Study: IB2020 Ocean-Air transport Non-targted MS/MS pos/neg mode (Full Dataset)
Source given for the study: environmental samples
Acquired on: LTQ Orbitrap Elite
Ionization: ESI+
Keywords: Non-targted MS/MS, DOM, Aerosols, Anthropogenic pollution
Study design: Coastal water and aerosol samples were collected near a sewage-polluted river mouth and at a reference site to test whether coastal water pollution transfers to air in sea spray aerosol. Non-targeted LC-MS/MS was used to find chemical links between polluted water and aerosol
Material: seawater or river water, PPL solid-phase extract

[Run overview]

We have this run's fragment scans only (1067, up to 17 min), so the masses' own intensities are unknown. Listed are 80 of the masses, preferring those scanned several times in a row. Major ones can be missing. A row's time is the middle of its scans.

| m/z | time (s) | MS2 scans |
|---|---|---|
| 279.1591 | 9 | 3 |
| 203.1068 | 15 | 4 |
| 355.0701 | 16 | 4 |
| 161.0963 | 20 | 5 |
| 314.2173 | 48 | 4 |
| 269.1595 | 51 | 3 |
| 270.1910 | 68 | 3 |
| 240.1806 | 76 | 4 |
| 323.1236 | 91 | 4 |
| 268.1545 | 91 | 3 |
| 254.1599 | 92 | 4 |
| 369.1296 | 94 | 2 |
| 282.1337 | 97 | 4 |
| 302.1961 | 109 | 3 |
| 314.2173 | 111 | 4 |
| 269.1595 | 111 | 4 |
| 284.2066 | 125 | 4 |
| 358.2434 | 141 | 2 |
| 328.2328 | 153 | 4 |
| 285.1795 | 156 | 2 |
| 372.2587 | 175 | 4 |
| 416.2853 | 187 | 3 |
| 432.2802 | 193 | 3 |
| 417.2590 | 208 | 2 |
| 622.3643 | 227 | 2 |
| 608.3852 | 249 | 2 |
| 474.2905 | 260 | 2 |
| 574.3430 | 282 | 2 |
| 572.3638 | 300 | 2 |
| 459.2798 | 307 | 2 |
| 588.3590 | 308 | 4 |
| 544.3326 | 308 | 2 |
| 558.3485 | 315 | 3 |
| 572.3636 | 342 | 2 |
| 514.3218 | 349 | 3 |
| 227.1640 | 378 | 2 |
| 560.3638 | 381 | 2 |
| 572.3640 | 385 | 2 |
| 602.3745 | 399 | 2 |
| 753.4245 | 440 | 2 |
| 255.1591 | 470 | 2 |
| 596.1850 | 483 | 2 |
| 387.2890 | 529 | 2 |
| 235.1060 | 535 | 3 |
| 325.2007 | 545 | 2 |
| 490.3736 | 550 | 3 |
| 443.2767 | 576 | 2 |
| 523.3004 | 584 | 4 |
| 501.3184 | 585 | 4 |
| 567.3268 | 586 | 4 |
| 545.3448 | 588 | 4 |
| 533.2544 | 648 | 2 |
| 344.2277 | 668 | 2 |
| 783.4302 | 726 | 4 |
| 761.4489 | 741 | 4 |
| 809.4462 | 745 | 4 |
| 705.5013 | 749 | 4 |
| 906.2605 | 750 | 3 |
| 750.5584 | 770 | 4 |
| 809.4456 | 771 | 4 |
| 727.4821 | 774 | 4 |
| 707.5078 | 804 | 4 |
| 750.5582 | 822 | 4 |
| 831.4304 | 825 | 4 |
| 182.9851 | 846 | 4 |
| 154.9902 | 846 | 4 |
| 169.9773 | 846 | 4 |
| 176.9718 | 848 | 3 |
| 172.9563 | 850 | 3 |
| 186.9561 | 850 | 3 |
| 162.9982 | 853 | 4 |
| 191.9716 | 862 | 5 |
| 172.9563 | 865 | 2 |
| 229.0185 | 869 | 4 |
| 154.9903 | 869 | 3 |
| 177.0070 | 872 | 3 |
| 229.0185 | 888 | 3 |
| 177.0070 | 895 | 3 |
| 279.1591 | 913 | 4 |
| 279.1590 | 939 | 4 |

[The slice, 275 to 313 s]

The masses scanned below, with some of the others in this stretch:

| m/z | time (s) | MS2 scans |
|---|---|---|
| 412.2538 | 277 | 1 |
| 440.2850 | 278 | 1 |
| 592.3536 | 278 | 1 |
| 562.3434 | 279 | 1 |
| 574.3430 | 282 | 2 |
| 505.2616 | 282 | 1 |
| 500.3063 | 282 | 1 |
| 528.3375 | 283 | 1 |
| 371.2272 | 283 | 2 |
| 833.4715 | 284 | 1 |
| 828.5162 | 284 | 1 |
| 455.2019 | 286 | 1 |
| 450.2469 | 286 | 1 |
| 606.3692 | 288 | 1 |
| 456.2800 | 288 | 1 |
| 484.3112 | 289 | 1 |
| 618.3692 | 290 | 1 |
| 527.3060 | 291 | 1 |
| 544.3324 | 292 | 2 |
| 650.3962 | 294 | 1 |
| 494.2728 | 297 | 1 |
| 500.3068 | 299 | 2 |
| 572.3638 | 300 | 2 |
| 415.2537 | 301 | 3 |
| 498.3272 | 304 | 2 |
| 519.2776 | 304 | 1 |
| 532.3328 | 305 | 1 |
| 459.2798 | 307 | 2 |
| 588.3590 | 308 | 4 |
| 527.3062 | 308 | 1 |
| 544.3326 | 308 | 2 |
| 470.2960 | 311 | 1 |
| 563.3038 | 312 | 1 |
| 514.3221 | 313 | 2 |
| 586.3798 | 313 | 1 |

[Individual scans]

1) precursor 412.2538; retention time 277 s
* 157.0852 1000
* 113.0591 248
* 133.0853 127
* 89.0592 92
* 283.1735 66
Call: Ion formula probably C18H38NO9+.
Possible structures for C18H34O9 [M+NH4]+ (probability):
- C#COCCOCCOCCOCCOCCOCCOCCOCCO, p=14%
- not listed, p=86%
Fragment ions:
- 89.0592 = C4H9O2+
- 113.0591 = C6H9O2+
- 157.0852 = C8H13O3+
- 283.1735 = C12H27O7+ (loss of C6H11NO2)

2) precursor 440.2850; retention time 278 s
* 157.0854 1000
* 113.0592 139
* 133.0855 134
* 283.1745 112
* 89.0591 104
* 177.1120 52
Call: Ion formula probably C20H42NO9+.
Possible structures for C20H38O9 [M+NH4]+ (probability):
- C=C(C)C(=O)OCCOCCOCCOCCOCCOCC(C)OCC(C)O, p=11%
- not listed, p=89%
Fragment ions:
- 89.0591 = C4H9O2+
- 113.0592 = C6H9O2+
- 157.0854 = C8H13O3+
- 177.1120 = C8H17O4+
- 283.1745 = C12H27O7+ (loss of C8H15NO2)

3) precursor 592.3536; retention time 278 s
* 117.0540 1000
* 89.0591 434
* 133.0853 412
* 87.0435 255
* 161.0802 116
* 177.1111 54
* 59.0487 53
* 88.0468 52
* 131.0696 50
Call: Likely COC(=O)COCCOCCOCCOCCOCCOCCOCCOCCOCCOCCOCCO (C25H50O14, [M+NH4]+).
Possible structures for C25H50O14 [M+NH4]+ (probability):
- COC(=O)COCCOCCOCCOCCOCCOCCOCCOCCOCCOCCOCCO, p=73%
- not listed, p=27%
Fragment ions:
- 59.0487 = C3H7O+
- 87.0435 = C4H7O2+
- 89.0591 = C4H9O2+ from *CCOCCO
- 117.0540 = C5H9O3+
- 131.0696 = C6H11O3+
- 161.0802 = C7H13O4+
- 177.1111 = C8H17O4+ from *CCOCCOCCOCCO

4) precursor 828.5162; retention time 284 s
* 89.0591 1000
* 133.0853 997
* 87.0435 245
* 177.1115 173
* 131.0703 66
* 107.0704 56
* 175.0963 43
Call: Likely OCCOCCOCCOCCOCCOCCOCCOCCOCCOCCOCCOCCOCCOCCOCCOCCOCCOCCO (C36H74O19, [M+NH4]+).
Possible structures for C36H74O19 [M+NH4]+ (probability):
- OCCOCCOCCOCCOCCOCCOCCOCCOCCOCCOCCOCCOCCOCCOCCOCCOCCOCCO, p=70%
- not listed, p=30%
Fragment ions:
- 87.0435 = C4H7O2+
- 89.0591 = C4H9O2+ from *CCOCCO
- 107.0704 = C4H11O3+ from *OCCOCCO
- 131.0703 = C6H11O3+
- 175.0963 = C8H15O4+
- 177.1115 = C8H17O4+ from *CCOCCOCCOCCO

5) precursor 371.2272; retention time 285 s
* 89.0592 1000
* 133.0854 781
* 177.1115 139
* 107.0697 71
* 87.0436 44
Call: [M+H]+ of C16H34O9; best candidate, uncertain: Octaethylene glycol, OCCOCCOCCOCCOCCOCCOCCOCCO.
Possible structures for C16H34O9 [M+H]+ (probability):
- Octaethylene glycol, OCCOCCOCCOCCOCCOCCOCCOCCO, p=57%
- not listed, p=43%
Fragment ions:
- 87.0436 = C4H7O2+
- 89.0592 = C4H9O2+
- 107.0697 = C4H11O3+
- 177.1115 = C8H17O4+ (loss of C8H18O5)

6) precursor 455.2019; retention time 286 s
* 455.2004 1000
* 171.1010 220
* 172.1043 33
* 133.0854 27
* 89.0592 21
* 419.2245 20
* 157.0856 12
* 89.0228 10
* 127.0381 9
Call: [M+Na]+ of C18H37ClO9; best candidate, uncertain: OCCOCCOCCOCCOCCOCCOCCOCCOCCCl. This ion alone may not settle the call.
Fragment ions:
- 89.0228 = C3H5O3+
- 89.0592 = C4H9O2+
- 127.0381 = C6H7O3+
- 157.0856 = C8H13O3+
- 171.1010 = C9H15O3+
- 455.2004 = precursor

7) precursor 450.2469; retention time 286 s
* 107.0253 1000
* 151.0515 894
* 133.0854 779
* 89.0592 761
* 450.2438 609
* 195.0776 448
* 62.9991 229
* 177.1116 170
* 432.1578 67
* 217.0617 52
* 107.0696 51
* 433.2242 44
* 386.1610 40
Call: Elutes with scan 6, and the two masses fit one molecule, C18H37ClO9, as [M+Na]+ there and [M+NH4]+ here. [M+NH4]+ of C18H37ClO9; best candidate, uncertain: OCCOCCOCCOCCOCCOCCOCCOCCOCCCl.
Possible structures for C18H37ClO9 [M+NH4]+ (probability):
- OCCOCCOCCOCCOCCOCCOCCOCCOCCCl, p=64%
- not listed, p=36%
Fragment ions:
- 62.9991 = C2H4Cl+
- 89.0592 = C4H9O2+
- 107.0253 = C4H8ClO+
- 107.0696 = C4H11O3+
- 151.0515 = C6H12ClO2+
- 177.1116 = C8H17O4+
- 195.0776 = C8H16ClO3+
- 217.0617 = C10H14ClO3+
- 450.2438 = precursor

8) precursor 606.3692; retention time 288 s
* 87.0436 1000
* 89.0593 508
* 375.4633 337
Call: Ion C26H56NO14+, likely [M+NH4]+ of C26H52O14; structure open. A better scan would help confirm this.
Possible structures for C26H52O14 [M+NH4]+ (probability):
- CC(=O)OCCOCCOCCOCCOCCOCCOCCOCCOCCOCCOCCOCCO (in silico), p=21%
- not listed, p=79%
Fragment ions:
- 87.0436 = C4H7O2+
- 89.0593 = C4H9O2+

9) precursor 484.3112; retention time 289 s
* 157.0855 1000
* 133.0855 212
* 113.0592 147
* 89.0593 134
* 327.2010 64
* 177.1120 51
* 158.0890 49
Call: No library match. Formula: undetermined. Small ions: 157.0855 C8H13O3+, 113.0592 C6H9O2+, 89.0593 C4H9O2+.

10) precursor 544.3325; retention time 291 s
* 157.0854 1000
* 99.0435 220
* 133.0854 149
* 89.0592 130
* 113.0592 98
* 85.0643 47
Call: Ion C24H50NO12+, likely [M+NH4]+ of C24H46O12; structure open.
Possible structures for C24H46O12 [M+NH4]+ (probability):
- CC(=O)CCCC(=O)OCCOCCOCCOCCOCCOCCOCCOCCOCCO (in silico), p=17%
- C=C(C)C(=O)OCCOCCOCCOCCOCCOCCOCCOCCOCCOCCO, p=8%
- not listed, p=75%
Fragment ions:
- 85.0643 = C5H9O+
- 89.0592 = C4H9O2+
- 99.0435 = C5H7O2+
- 113.0592 = C6H9O2+
- 157.0854 = C8H13O3+

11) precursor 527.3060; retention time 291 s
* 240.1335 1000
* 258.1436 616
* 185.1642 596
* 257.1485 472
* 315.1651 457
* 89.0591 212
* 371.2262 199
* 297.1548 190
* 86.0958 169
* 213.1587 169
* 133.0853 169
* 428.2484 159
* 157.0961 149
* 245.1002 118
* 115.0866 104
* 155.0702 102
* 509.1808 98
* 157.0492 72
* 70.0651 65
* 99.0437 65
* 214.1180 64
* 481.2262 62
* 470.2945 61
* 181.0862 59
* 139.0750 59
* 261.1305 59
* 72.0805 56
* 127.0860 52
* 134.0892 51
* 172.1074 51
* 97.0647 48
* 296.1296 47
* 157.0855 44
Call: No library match. Formula: undetermined. Small ions: 172.1074 C7H14N3O2+, 157.0961 C7H13N2O2+, 157.0492 C7H9O4+, 139.0750 C8H11O2+, 127.0860 C6H11N2O+, 99.0437 C5H7O2+, 89.0591 C4H9O2+, 86.0958 C5H12N+, 72.0805 C4H10N+, 70.0651 C4H8N+.

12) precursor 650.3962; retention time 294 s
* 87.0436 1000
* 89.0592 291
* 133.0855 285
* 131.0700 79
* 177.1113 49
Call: Likely CC(=O)OCCOCCOCCOCCOCCOCCOCCOCCOCCOCCOCCOCCOCCO (C28H56O15, [M+NH4]+).
Possible structures for C28H56O15 [M+NH4]+ (probability):
- CC(=O)OCCOCCOCCOCCOCCOCCOCCOCCOCCOCCOCCOCCOCCO, p=75%
- not listed, p=25%
Fragment ions:
- 87.0436 = C4H7O2+
- 89.0592 = C4H9O2+
- 131.0700 = C6H11O3+
- 177.1113 = C8H17O4+

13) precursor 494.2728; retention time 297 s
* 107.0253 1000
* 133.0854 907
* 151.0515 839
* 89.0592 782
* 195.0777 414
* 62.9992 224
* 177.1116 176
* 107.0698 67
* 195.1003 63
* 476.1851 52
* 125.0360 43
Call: [M+NH4]+ of C20H41ClO10; best candidate, uncertain: OCCOCCOCCOCCOCCOCCOCCOCCOCCOCCCl. Class: Organooxygen compounds.
Possible structures for C20H41ClO10 [M+NH4]+ (probability):
- OCCOCCOCCOCCOCCOCCOCCOCCOCCOCCCl, p=64%
- not listed, p=36%
Fragment ions:
- 62.9992 = C2H4Cl+
- 89.0592 = C4H9O2+
- 107.0253 = C4H8ClO+
- 107.0698 = C4H11O3+
- 125.0360 = C4H10ClO2+
- 151.0515 = C6H12ClO2+
- 177.1116 = C8H17O4+
- 195.0777 = C8H16ClO3+
- 195.1003 = C11H15O3+

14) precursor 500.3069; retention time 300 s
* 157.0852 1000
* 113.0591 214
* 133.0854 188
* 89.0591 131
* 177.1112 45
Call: Ion C22H46NO11+, likely [M+NH4]+ of C22H42O11; structure open.
Fragment ions:
- 89.0591 = C4H9O2+
- 113.0591 = C6H9O2+
- 157.0852 = C8H13O3+
- 177.1112 = C8H17O4+

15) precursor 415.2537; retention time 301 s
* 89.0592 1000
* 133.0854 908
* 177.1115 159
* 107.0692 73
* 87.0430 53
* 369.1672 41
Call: [M+H]+ of C18H38O10; best candidate, uncertain: Nonaethylene glycol, OCCOCCOCCOCCOCCOCCOCCOCCOCCO.
Possible structures for C18H38O10 [M+H]+ (probability):
- Nonaethylene glycol, OCCOCCOCCOCCOCCOCCOCCOCCOCCO, p=58%
- not listed, p=42%
Fragment ions:
- 87.0430 = C4H7O2+
- 89.0592 = C4H9O2+
- 107.0692 = C4H11O3+
- 177.1115 = C8H17O4+

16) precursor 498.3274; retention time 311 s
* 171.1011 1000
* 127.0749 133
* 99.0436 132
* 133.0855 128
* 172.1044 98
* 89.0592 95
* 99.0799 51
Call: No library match. Formula candidates: C23H48NO10+ 0.78. Top candidate: [M+NH4]+ of C23H44O10. Assuming C23H48NO10+: peaks explained: 171.1011 C9H15O3+, 127.0749 C7H11O2+, 99.0799 C6H11O+, 99.0436 C5H7O2+, 89.0592 C4H9O2+.

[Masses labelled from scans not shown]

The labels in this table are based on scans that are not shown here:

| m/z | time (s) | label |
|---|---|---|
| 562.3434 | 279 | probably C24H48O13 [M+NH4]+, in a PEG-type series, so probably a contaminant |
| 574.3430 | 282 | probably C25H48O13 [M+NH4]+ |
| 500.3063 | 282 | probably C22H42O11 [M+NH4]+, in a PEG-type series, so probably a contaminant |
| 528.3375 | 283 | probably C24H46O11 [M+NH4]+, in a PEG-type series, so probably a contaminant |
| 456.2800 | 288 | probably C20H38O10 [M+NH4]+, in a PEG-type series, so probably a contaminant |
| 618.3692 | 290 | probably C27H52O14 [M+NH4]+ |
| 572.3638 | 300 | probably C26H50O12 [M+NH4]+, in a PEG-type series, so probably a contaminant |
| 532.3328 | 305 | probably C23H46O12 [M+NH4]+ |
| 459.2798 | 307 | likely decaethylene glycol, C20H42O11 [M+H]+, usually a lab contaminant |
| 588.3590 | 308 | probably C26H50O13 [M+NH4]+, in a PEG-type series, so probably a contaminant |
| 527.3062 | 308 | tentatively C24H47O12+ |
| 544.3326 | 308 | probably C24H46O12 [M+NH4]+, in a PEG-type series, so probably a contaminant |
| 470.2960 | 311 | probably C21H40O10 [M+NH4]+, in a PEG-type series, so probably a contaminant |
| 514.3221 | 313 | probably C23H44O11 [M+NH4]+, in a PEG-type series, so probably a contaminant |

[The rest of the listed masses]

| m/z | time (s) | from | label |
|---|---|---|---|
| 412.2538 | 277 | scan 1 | tentatively C18H38NO9+, in a PEG-type series, so probably a contaminant |
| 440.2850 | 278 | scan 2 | tentatively C20H42NO9+, in a PEG-type series, so probably a contaminant |
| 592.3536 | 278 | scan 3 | likely COC(=O)COCCOCCOCCOCCOCCOCCOCCOCCOCCOCCOCCO, C25H50O14 [M+NH4]+, usually a lab contaminant |
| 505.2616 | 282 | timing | probably [M+Na]+ of the molecule that gives 500.3063 (C22H42O11), in a PEG-type series, so probably a contaminant |
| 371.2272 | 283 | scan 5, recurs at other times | tentatively Octaethylene glycol, C16H34O9 [M+H]+, usually a lab contaminant (perhaps background, or a peak's tail) |
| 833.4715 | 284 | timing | probably [M+Na]+ of the molecule that gives 828.5162 (C36H74O19), usually a lab contaminant |
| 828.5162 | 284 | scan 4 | likely OCCOCCOCCOCCOCCOCCOCCOCCOCCOCCOCCOCCOCCOCCOCCOCCOCCOCCO, C36H74O19 [M+NH4]+, usually a lab contaminant |
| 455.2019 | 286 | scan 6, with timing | probably [M+Na]+ of the molecule that gives 450.2469 (tentatively OCCOCCOCCOCCOCCOCCOCCOCCOCCCl), usually a lab contaminant |
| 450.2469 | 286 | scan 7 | tentatively OCCOCCOCCOCCOCCOCCOCCOCCOCCCl, C18H37ClO9 [M+NH4]+, usually a lab contaminant |
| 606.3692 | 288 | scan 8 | probably C26H52O14 [M+NH4]+, in a PEG-type series, so probably a contaminant |
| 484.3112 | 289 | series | probably an ethoxylated polymer, one of a series 44.026 Da apart in neutral mass |
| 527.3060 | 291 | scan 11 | unknown |
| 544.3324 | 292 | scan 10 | probably C24H46O12 [M+NH4]+, in a PEG-type series, so probably a contaminant |
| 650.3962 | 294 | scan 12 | likely CC(=O)OCCOCCOCCOCCOCCOCCOCCOCCOCCOCCOCCOCCOCCO, C28H56O15 [M+NH4]+, usually a lab contaminant |
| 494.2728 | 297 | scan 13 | tentatively OCCOCCOCCOCCOCCOCCOCCOCCOCCOCCCl, C20H41ClO10 [M+NH4]+, usually a lab contaminant |
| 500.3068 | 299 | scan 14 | probably C22H42O11 [M+NH4]+, in a PEG-type series, so probably a contaminant |
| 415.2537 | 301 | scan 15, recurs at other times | tentatively Nonaethylene glycol, C18H38O10 [M+H]+, usually a lab contaminant (perhaps background, or a peak's tail) |
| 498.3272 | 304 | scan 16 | unknown |
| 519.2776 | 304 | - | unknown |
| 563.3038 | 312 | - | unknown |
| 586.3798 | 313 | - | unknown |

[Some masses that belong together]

- At 282 s, 2 masses probably come from one molecule, C22H42O11, in a PEG-type series, so probably a contaminant: 500.3063 [M+NH4]+ and 505.2616 [M+Na]+.
- At 284 s, 2 masses probably come from one molecule, likely OCCOCCOCCOCCOCCOCCOCCOCCOCCOCCOCCOCCOCCOCCOCCOCCOCCOCCO (C36H74O19), usually a lab contaminant: 828.5162 [M+NH4]+ and 833.4715 [M+Na]+.
- At 286 s, 2 masses probably come from one molecule, tentatively OCCOCCOCCOCCOCCOCCOCCOCCOCCCl (C18H37ClO9), usually a lab contaminant: 450.2469 [M+NH4]+ and 455.2019 [M+Na]+.